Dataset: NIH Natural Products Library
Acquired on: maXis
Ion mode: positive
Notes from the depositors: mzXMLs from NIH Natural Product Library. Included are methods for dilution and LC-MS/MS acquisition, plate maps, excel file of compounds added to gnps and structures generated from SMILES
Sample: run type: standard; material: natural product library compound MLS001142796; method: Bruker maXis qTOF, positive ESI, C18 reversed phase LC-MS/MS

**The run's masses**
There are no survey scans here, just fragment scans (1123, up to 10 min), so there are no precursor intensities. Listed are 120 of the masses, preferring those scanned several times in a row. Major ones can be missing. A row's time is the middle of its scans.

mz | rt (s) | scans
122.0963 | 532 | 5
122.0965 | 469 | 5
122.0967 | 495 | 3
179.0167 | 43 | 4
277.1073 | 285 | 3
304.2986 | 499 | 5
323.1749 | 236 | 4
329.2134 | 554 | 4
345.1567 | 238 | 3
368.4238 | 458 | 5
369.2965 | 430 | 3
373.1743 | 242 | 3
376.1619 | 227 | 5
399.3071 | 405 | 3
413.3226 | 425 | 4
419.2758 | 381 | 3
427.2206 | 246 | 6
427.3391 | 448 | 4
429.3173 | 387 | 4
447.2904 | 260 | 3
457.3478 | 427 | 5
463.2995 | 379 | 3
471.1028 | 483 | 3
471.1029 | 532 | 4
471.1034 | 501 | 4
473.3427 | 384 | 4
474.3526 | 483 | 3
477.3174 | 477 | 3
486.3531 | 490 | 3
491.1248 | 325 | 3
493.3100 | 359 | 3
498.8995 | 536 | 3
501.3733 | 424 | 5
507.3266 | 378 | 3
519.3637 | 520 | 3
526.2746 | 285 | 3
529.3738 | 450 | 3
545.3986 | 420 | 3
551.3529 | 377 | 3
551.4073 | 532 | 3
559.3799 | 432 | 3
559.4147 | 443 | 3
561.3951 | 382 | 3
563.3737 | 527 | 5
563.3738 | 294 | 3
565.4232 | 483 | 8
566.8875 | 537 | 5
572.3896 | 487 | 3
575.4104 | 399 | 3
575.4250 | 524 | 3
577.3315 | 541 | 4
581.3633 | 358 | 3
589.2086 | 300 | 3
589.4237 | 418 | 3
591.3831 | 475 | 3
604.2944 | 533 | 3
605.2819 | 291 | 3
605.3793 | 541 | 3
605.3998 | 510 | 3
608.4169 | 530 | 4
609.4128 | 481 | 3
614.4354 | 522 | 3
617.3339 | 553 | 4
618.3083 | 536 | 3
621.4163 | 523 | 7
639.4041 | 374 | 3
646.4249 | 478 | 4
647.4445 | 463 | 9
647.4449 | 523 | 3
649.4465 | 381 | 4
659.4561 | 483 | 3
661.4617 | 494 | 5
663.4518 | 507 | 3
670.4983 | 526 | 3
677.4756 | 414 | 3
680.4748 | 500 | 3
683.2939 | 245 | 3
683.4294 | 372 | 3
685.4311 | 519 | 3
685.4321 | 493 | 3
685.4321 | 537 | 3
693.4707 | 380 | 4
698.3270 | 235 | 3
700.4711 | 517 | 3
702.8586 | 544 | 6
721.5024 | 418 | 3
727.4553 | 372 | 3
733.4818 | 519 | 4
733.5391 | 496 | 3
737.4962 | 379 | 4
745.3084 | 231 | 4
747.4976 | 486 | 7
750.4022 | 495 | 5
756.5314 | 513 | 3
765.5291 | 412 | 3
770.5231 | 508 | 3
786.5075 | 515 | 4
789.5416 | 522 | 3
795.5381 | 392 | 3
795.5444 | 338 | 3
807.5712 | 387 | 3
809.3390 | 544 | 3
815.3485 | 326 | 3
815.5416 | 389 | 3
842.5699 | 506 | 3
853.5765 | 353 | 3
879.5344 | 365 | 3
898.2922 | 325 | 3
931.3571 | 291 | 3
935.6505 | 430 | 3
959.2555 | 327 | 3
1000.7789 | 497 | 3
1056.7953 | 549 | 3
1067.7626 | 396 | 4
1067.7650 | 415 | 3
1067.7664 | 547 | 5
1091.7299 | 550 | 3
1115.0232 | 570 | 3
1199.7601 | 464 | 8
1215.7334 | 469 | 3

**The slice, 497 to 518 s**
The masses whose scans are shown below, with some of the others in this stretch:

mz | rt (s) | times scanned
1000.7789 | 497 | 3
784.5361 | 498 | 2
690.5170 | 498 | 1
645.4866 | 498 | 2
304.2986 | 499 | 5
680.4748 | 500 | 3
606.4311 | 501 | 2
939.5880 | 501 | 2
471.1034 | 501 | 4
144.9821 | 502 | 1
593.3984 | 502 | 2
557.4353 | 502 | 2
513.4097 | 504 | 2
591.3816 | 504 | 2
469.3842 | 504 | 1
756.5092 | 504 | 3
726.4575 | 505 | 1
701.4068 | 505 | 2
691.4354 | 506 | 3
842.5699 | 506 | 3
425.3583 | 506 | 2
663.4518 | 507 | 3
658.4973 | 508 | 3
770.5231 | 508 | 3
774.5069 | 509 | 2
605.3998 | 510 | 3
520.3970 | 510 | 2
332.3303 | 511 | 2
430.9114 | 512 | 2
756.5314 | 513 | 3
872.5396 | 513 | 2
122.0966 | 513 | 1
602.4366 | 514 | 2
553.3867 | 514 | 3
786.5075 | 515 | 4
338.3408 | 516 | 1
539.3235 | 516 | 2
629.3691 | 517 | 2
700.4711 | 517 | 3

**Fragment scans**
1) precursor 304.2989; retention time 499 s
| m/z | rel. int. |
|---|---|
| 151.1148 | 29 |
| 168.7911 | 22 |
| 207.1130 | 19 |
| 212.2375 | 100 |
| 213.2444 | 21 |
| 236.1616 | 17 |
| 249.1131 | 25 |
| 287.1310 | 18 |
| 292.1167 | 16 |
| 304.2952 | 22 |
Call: Best ion formula, uncertain: C21H38N+. Much of the strong signal is not assigned to this ion.

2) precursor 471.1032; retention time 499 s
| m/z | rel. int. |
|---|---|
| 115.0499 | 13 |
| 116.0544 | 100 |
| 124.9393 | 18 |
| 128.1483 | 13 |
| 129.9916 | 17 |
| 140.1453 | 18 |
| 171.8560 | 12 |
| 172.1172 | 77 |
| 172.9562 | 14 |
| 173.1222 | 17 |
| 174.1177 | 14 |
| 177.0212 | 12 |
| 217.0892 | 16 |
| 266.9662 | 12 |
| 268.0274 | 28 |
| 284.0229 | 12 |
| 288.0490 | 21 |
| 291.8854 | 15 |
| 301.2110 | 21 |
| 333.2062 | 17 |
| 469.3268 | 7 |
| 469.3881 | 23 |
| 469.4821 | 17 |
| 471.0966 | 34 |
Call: Mass differences fit C8H13NO5 to 268.0274. By mass alone: 140.1453 C9H18N+.

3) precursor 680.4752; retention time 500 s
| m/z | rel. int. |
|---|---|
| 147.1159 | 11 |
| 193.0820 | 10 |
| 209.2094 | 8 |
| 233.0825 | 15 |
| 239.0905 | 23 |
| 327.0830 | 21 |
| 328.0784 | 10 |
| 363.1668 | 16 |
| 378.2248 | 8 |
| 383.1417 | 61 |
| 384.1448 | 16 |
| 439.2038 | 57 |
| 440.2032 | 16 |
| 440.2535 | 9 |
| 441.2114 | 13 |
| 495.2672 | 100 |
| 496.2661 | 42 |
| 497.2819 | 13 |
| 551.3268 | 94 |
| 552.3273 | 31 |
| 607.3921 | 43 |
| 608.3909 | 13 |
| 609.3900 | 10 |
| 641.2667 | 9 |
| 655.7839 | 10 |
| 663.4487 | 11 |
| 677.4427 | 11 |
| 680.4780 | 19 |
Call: Ion formula C42H67NO4P+; adduct and structure open. Confidence 0.94. Likely class: Organic phosphoric acids and derivatives.
Peak formulas, by exact mass: 147.1159: C11H15+ | 378.2248: C21H33NO3P+ | 383.1417: C22H24O4P+ | 439.2038: C26H32O4P+ | 440.2032: C25H31NO4P+ | 495.2672: C30H40O4P+ | 496.2661: C29H39NO4P+ | 497.2819: C30H42O4P+ | 551.3268: C34H48O4P+ | 607.3921: C38H56O4P+ (C4H11N lost) | 608.3909: C37H55NO4P+ (C5H12 lost) | 663.4487: C42H64O4P+ (NH3 lost) | 680.4780: C42H67NO4P+ (precursor)

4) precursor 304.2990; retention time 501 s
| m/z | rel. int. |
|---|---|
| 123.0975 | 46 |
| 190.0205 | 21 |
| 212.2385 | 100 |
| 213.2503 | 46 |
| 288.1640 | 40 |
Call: Ion formula C21H38N+; adduct and structure open. Much of the strong signal is not assigned to this ion.

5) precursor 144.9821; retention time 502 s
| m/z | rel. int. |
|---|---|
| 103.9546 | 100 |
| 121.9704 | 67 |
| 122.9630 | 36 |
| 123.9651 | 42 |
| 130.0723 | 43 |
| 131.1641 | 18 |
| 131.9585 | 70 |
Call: Probably not a sample metabolite as such: iron adduct ion, FeC3H7NO2+. Confidence 0.95.

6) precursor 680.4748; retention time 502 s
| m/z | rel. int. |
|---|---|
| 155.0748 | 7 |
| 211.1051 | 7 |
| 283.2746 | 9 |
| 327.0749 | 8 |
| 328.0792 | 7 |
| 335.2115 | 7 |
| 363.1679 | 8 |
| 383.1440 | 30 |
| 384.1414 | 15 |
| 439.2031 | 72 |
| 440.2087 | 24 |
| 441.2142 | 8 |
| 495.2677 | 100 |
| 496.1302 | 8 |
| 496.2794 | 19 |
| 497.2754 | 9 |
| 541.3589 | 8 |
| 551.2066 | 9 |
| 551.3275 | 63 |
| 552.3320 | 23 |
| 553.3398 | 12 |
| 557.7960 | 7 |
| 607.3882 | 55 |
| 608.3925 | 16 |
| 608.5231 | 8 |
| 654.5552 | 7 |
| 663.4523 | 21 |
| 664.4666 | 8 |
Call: Likely Tris(2,4-di-tert-butylphenyl)phosphate, CC(C)(C)c1ccc(OP(=O)(Oc2ccc(C(C)(C)C)cc2C(C)(C)C)Oc2ccc(C(C)(C)C)cc2C(C)(C)C)c(C(C)(C)C)c1 (C42H63O4P, [M+NH4]+). Confidence 0.82. Likely class: Organic phosphoric acids and derivatives.
Candidates for C42H63O4P [M+NH4]+, with the chance of each: 0.82 Tris(2,4-di-tert-butylphenyl)phosphate, CC(C)(C)c1ccc(OP(=O)(Oc2ccc(C(C)(C)C)cc2C(C)(C)C)Oc2ccc(C(C)(C)C)cc2C(C)(C)C)c(C(C)(C)C)c1 | 0.18 other
Peak formulas, by exact mass: 383.1440: C22H24O4P+ | 384.1414: C21H23NO4P+ | 439.2031: C26H32O4P+ | 495.2677: C30H40O4P+ | 551.3275: C34H48O4P+ | 553.3398: C34H50O4P+ | 607.3882: C38H56O4P+ (C4H11N lost) | 663.4523: C42H64O4P+ (NH3 lost)

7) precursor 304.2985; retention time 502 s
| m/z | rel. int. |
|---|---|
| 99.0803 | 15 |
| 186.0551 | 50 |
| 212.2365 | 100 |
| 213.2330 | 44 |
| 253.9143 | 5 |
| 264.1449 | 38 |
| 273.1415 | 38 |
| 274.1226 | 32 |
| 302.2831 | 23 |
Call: Tentatively Benzododecinium, CCCCCCCCCCCC[N+](C)(C)Cc1ccccc1 or a related isomer (C21H38N, [M]+). Much of the strong signal is not assigned to this ion.

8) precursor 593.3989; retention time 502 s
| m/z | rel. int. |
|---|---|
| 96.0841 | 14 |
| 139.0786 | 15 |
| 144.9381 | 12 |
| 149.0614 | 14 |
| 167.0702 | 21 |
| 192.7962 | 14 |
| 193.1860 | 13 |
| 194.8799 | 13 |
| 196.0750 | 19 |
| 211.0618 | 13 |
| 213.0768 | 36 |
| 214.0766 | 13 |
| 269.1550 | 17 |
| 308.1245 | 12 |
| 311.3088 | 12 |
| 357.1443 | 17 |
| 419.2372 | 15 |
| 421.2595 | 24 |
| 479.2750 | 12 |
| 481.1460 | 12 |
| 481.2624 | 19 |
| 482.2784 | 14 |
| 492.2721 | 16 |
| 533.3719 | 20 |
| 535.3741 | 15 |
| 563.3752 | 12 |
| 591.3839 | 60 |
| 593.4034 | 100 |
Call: Best ion formula, uncertain: C32H58NaO8+. A better scan would help confirm this.

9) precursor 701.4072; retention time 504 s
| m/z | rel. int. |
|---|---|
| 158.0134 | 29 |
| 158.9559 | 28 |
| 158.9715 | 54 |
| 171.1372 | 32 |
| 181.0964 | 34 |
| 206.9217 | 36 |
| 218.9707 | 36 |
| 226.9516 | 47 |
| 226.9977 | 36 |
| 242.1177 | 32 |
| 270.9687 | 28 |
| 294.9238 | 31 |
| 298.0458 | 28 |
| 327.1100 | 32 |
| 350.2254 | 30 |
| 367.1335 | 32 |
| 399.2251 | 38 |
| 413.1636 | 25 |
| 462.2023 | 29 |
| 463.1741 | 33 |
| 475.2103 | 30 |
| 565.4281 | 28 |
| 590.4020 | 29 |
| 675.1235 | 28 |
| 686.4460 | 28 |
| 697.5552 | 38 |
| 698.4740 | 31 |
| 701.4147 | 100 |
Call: Comes out with scan 6, and together they fit one molecule, C42H63O4P, as [M+NH4]+ there and [M+K]+ here. So this ion is probably C42H63KO4P+.

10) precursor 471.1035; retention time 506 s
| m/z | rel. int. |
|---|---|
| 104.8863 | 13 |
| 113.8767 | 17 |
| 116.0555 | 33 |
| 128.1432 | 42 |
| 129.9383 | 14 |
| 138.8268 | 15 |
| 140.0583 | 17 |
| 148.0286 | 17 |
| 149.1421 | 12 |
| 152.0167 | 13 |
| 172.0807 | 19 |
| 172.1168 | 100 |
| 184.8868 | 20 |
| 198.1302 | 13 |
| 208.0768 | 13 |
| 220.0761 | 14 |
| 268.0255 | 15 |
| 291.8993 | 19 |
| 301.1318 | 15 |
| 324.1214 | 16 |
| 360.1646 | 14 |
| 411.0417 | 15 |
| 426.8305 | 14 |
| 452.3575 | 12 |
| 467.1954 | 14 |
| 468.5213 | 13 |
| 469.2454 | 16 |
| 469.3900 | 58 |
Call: Mass differences fit C8H13NO5 to 268.0255. By mass alone: 128.1432 C8H18N+.

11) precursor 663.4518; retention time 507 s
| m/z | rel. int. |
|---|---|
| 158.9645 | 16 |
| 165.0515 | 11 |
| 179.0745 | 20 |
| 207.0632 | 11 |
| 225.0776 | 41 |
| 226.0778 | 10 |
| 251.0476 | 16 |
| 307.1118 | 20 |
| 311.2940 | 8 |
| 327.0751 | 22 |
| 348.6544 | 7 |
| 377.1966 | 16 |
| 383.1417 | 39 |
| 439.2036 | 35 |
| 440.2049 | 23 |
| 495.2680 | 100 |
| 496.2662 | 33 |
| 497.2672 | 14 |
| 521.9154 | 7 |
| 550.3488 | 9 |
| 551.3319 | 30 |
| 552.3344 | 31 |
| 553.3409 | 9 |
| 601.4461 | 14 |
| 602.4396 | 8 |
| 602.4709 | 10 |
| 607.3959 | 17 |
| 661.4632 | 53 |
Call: Ion formula C42H64O4P+; adduct and structure open. Confidence 0.97.
Candidates for C42H63O4P [M+H]+, with the chance of each: 0.20 Tris(2,4-di-tert-butylphenyl)phosphate, CC(C)(C)c1ccc(OP(=O)(Oc2ccc(C(C)(C)C)cc2C(C)(C)C)Oc2ccc(C(C)(C)C)cc2C(C)(C)C)c(C(C)(C)C)c1 | 0.80 other
Peak formulas, by exact mass: 327.0751: C18H16O4P+ | 383.1417: C22H24O4P+ | 439.2036: C26H32O4P+ | 495.2680: C30H40O4P+ | 551.3319: C34H48O4P+ | 553.3409: C34H50O4P+ | 607.3959: C38H56O4P+ (C4H8 lost)

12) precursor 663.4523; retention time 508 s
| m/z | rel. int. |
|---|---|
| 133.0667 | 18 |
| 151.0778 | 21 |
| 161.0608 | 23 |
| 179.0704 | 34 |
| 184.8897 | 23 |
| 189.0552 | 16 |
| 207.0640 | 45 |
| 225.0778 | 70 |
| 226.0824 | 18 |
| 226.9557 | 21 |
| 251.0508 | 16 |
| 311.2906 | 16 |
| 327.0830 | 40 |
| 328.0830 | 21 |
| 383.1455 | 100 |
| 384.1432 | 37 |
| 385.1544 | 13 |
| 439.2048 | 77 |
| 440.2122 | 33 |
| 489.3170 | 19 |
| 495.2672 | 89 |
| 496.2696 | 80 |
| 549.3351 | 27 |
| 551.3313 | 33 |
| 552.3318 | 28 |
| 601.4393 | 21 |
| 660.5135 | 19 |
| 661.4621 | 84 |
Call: Best ion formula, uncertain: C42H64O4P+.

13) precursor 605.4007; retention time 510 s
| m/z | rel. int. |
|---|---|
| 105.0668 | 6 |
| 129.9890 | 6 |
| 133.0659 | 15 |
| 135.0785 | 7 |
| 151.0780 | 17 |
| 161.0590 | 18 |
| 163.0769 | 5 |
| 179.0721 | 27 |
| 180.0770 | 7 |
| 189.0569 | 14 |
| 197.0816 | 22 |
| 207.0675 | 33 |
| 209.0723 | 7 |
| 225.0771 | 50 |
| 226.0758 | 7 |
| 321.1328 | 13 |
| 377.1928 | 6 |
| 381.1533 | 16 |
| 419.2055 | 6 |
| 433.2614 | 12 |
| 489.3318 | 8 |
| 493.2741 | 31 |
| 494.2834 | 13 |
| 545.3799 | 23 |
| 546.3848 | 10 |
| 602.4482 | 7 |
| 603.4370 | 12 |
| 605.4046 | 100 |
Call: C33H58NaO8+; most likely C33H58O8 as [M+Na]+. No structure assigned. Confidence 0.75.
Peak formulas, by exact mass: 133.0659: C9H9O+ | 135.0785: C7H12NaO+ | 163.0769: C10H11O2+ | 179.0721: C10H11O3+ | 189.0569: C11H9O3+ | 197.0816: C10H13O4+ | 207.0675: C11H11O4+ | 225.0771: C11H13O5+ | 377.1928: C19H30NaO6+ | 381.1533: C17H26NaO8+ | 419.2055: C21H32NaO7+ | 433.2614: C23H38NaO6+ | 493.2741: C25H42NaO8+ | 545.3799: C31H54NaO6+ (C2H4O2 lost) | 605.4046: C33H58NaO8+ (precursor)

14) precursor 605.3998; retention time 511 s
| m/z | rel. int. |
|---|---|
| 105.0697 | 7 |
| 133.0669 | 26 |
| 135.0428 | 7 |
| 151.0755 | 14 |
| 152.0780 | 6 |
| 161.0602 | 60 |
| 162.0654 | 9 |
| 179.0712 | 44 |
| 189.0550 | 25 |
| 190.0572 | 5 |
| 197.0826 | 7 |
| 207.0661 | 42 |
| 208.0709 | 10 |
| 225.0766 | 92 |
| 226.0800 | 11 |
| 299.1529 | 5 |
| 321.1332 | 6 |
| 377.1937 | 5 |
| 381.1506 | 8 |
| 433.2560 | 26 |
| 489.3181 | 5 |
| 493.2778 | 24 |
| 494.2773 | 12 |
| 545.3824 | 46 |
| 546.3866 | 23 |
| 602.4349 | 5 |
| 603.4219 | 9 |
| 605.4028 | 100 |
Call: Best ion formula, uncertain: C33H58NaO8+. Confidence 0.67.
Peak formulas, by exact mass: 105.0697: C8H9+ | 133.0669: C9H9O+ | 151.0755: C9H11O2+ | 161.0602: C10H9O2+ | 179.0712: C10H11O3+ | 197.0826: C10H13O4+ | 207.0661: C11H11O4+ | 299.1529: C15H23O6+ | 377.1937: C19H30NaO6+ | 381.1506: C17H26NaO8+ | 433.2560: C23H38NaO6+ | 489.3181: C27H46NaO6+ | 493.2778: C25H42NaO8+ | 545.3824: C31H54NaO6+ (C2H4O2 lost) | 605.4028: C33H58NaO8+ (precursor)

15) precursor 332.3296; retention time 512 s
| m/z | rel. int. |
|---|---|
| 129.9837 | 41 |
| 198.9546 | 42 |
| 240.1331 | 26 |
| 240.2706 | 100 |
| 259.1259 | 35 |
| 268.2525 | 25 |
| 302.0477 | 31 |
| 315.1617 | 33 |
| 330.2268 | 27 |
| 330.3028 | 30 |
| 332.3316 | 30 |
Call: Tentatively Benzyl-dimethyl-tetradecylammonium, CCCCCCCCCCCCCC[N+](C)(C)Cc1ccccc1 or a related isomer (C23H42N, [M]+). Much of the strong signal is not assigned to this ion.

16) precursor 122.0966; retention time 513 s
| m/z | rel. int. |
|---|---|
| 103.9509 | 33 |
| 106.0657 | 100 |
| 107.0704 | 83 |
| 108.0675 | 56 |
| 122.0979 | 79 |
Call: Ion formula C8H12N+; adduct and structure open. A better scan would help confirm this.

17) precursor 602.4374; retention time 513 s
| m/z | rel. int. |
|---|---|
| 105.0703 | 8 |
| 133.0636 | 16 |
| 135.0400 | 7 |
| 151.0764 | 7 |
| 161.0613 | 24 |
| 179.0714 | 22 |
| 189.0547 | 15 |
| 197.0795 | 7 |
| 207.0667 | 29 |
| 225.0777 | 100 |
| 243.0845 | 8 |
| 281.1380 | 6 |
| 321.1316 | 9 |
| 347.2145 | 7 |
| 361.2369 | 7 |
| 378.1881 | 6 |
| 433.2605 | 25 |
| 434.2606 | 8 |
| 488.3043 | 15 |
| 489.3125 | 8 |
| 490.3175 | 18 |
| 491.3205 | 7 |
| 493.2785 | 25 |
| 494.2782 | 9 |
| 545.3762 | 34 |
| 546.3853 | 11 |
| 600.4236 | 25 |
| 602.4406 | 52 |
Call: Tentative formulas, best first: C36H60NO6+ 0.33.

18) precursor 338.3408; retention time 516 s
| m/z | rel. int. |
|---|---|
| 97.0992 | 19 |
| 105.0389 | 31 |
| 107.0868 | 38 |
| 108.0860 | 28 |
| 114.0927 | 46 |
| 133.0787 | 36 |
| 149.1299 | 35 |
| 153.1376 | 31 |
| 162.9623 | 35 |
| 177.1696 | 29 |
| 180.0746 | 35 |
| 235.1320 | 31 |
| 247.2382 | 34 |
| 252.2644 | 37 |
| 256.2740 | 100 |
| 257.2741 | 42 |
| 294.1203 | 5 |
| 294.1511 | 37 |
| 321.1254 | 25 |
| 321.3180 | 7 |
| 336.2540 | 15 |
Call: By mass alone: 107.0868 C8H11+. Tentative formulas, best first: C22H44NO+ 0.18.

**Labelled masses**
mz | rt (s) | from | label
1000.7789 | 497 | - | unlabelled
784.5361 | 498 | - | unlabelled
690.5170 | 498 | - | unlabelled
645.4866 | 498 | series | probably an ethoxylated polymer, in a series 44.026 Da apart in neutral mass
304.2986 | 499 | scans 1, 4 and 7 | tentatively Benzododecinium or an isomer, C21H38N [M]+ (the spectrum may be mixed), usually a lab contaminant
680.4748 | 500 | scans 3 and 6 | likely Tris(2,4-di-tert-butylphenyl)phosphate, C42H63O4P [M+NH4]+, usually a lab contaminant
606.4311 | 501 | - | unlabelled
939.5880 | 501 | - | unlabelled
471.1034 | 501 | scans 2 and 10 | unlabelled
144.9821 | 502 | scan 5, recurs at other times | probably an iron adduct ion (perhaps background, or a peak's tail)
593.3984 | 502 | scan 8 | tentatively C32H58NaO8+
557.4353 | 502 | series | probably an ethoxylated polymer, in a series 44.026 Da apart in neutral mass
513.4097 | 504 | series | probably an ethoxylated polymer, in a series 44.026 Da apart in neutral mass
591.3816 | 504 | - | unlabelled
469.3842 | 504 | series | probably an ethoxylated polymer, in a series 44.026 Da apart in neutral mass
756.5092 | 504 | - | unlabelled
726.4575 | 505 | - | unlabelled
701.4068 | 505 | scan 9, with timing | probably [M+K]+ of the molecule that gives 680.4748 (likely Tris(2,4-di-tert-butylphenyl)phosphate), usually a lab contaminant
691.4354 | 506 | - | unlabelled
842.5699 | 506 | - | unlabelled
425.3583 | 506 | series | probably an ethoxylated polymer, in a series 44.026 Da apart in neutral mass
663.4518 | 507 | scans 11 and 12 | C42H64O4P+
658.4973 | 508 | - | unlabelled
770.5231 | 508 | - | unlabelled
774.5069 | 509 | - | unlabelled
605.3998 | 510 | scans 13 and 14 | probably C33H58O8 [M+Na]+
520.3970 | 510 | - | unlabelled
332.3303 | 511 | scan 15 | tentatively Benzyl-dimethyl-tetradecylammonium or an isomer, C23H42N [M]+ (the spectrum may be mixed), usually a lab contaminant
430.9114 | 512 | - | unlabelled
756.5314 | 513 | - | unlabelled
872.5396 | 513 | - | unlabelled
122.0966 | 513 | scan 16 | probably C8H12N+
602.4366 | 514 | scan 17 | unlabelled
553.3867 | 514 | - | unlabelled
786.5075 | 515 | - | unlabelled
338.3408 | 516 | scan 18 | unlabelled
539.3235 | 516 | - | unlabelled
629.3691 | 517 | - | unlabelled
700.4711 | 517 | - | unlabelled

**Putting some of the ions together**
- At 500 s, 2 masses probably come from one molecule, likely Tris(2,4-di-tert-butylphenyl)phosphate (C42H63O4P), usually a lab contaminant: 680.4748 [M+NH4]+ and 701.4068 [M+K]+.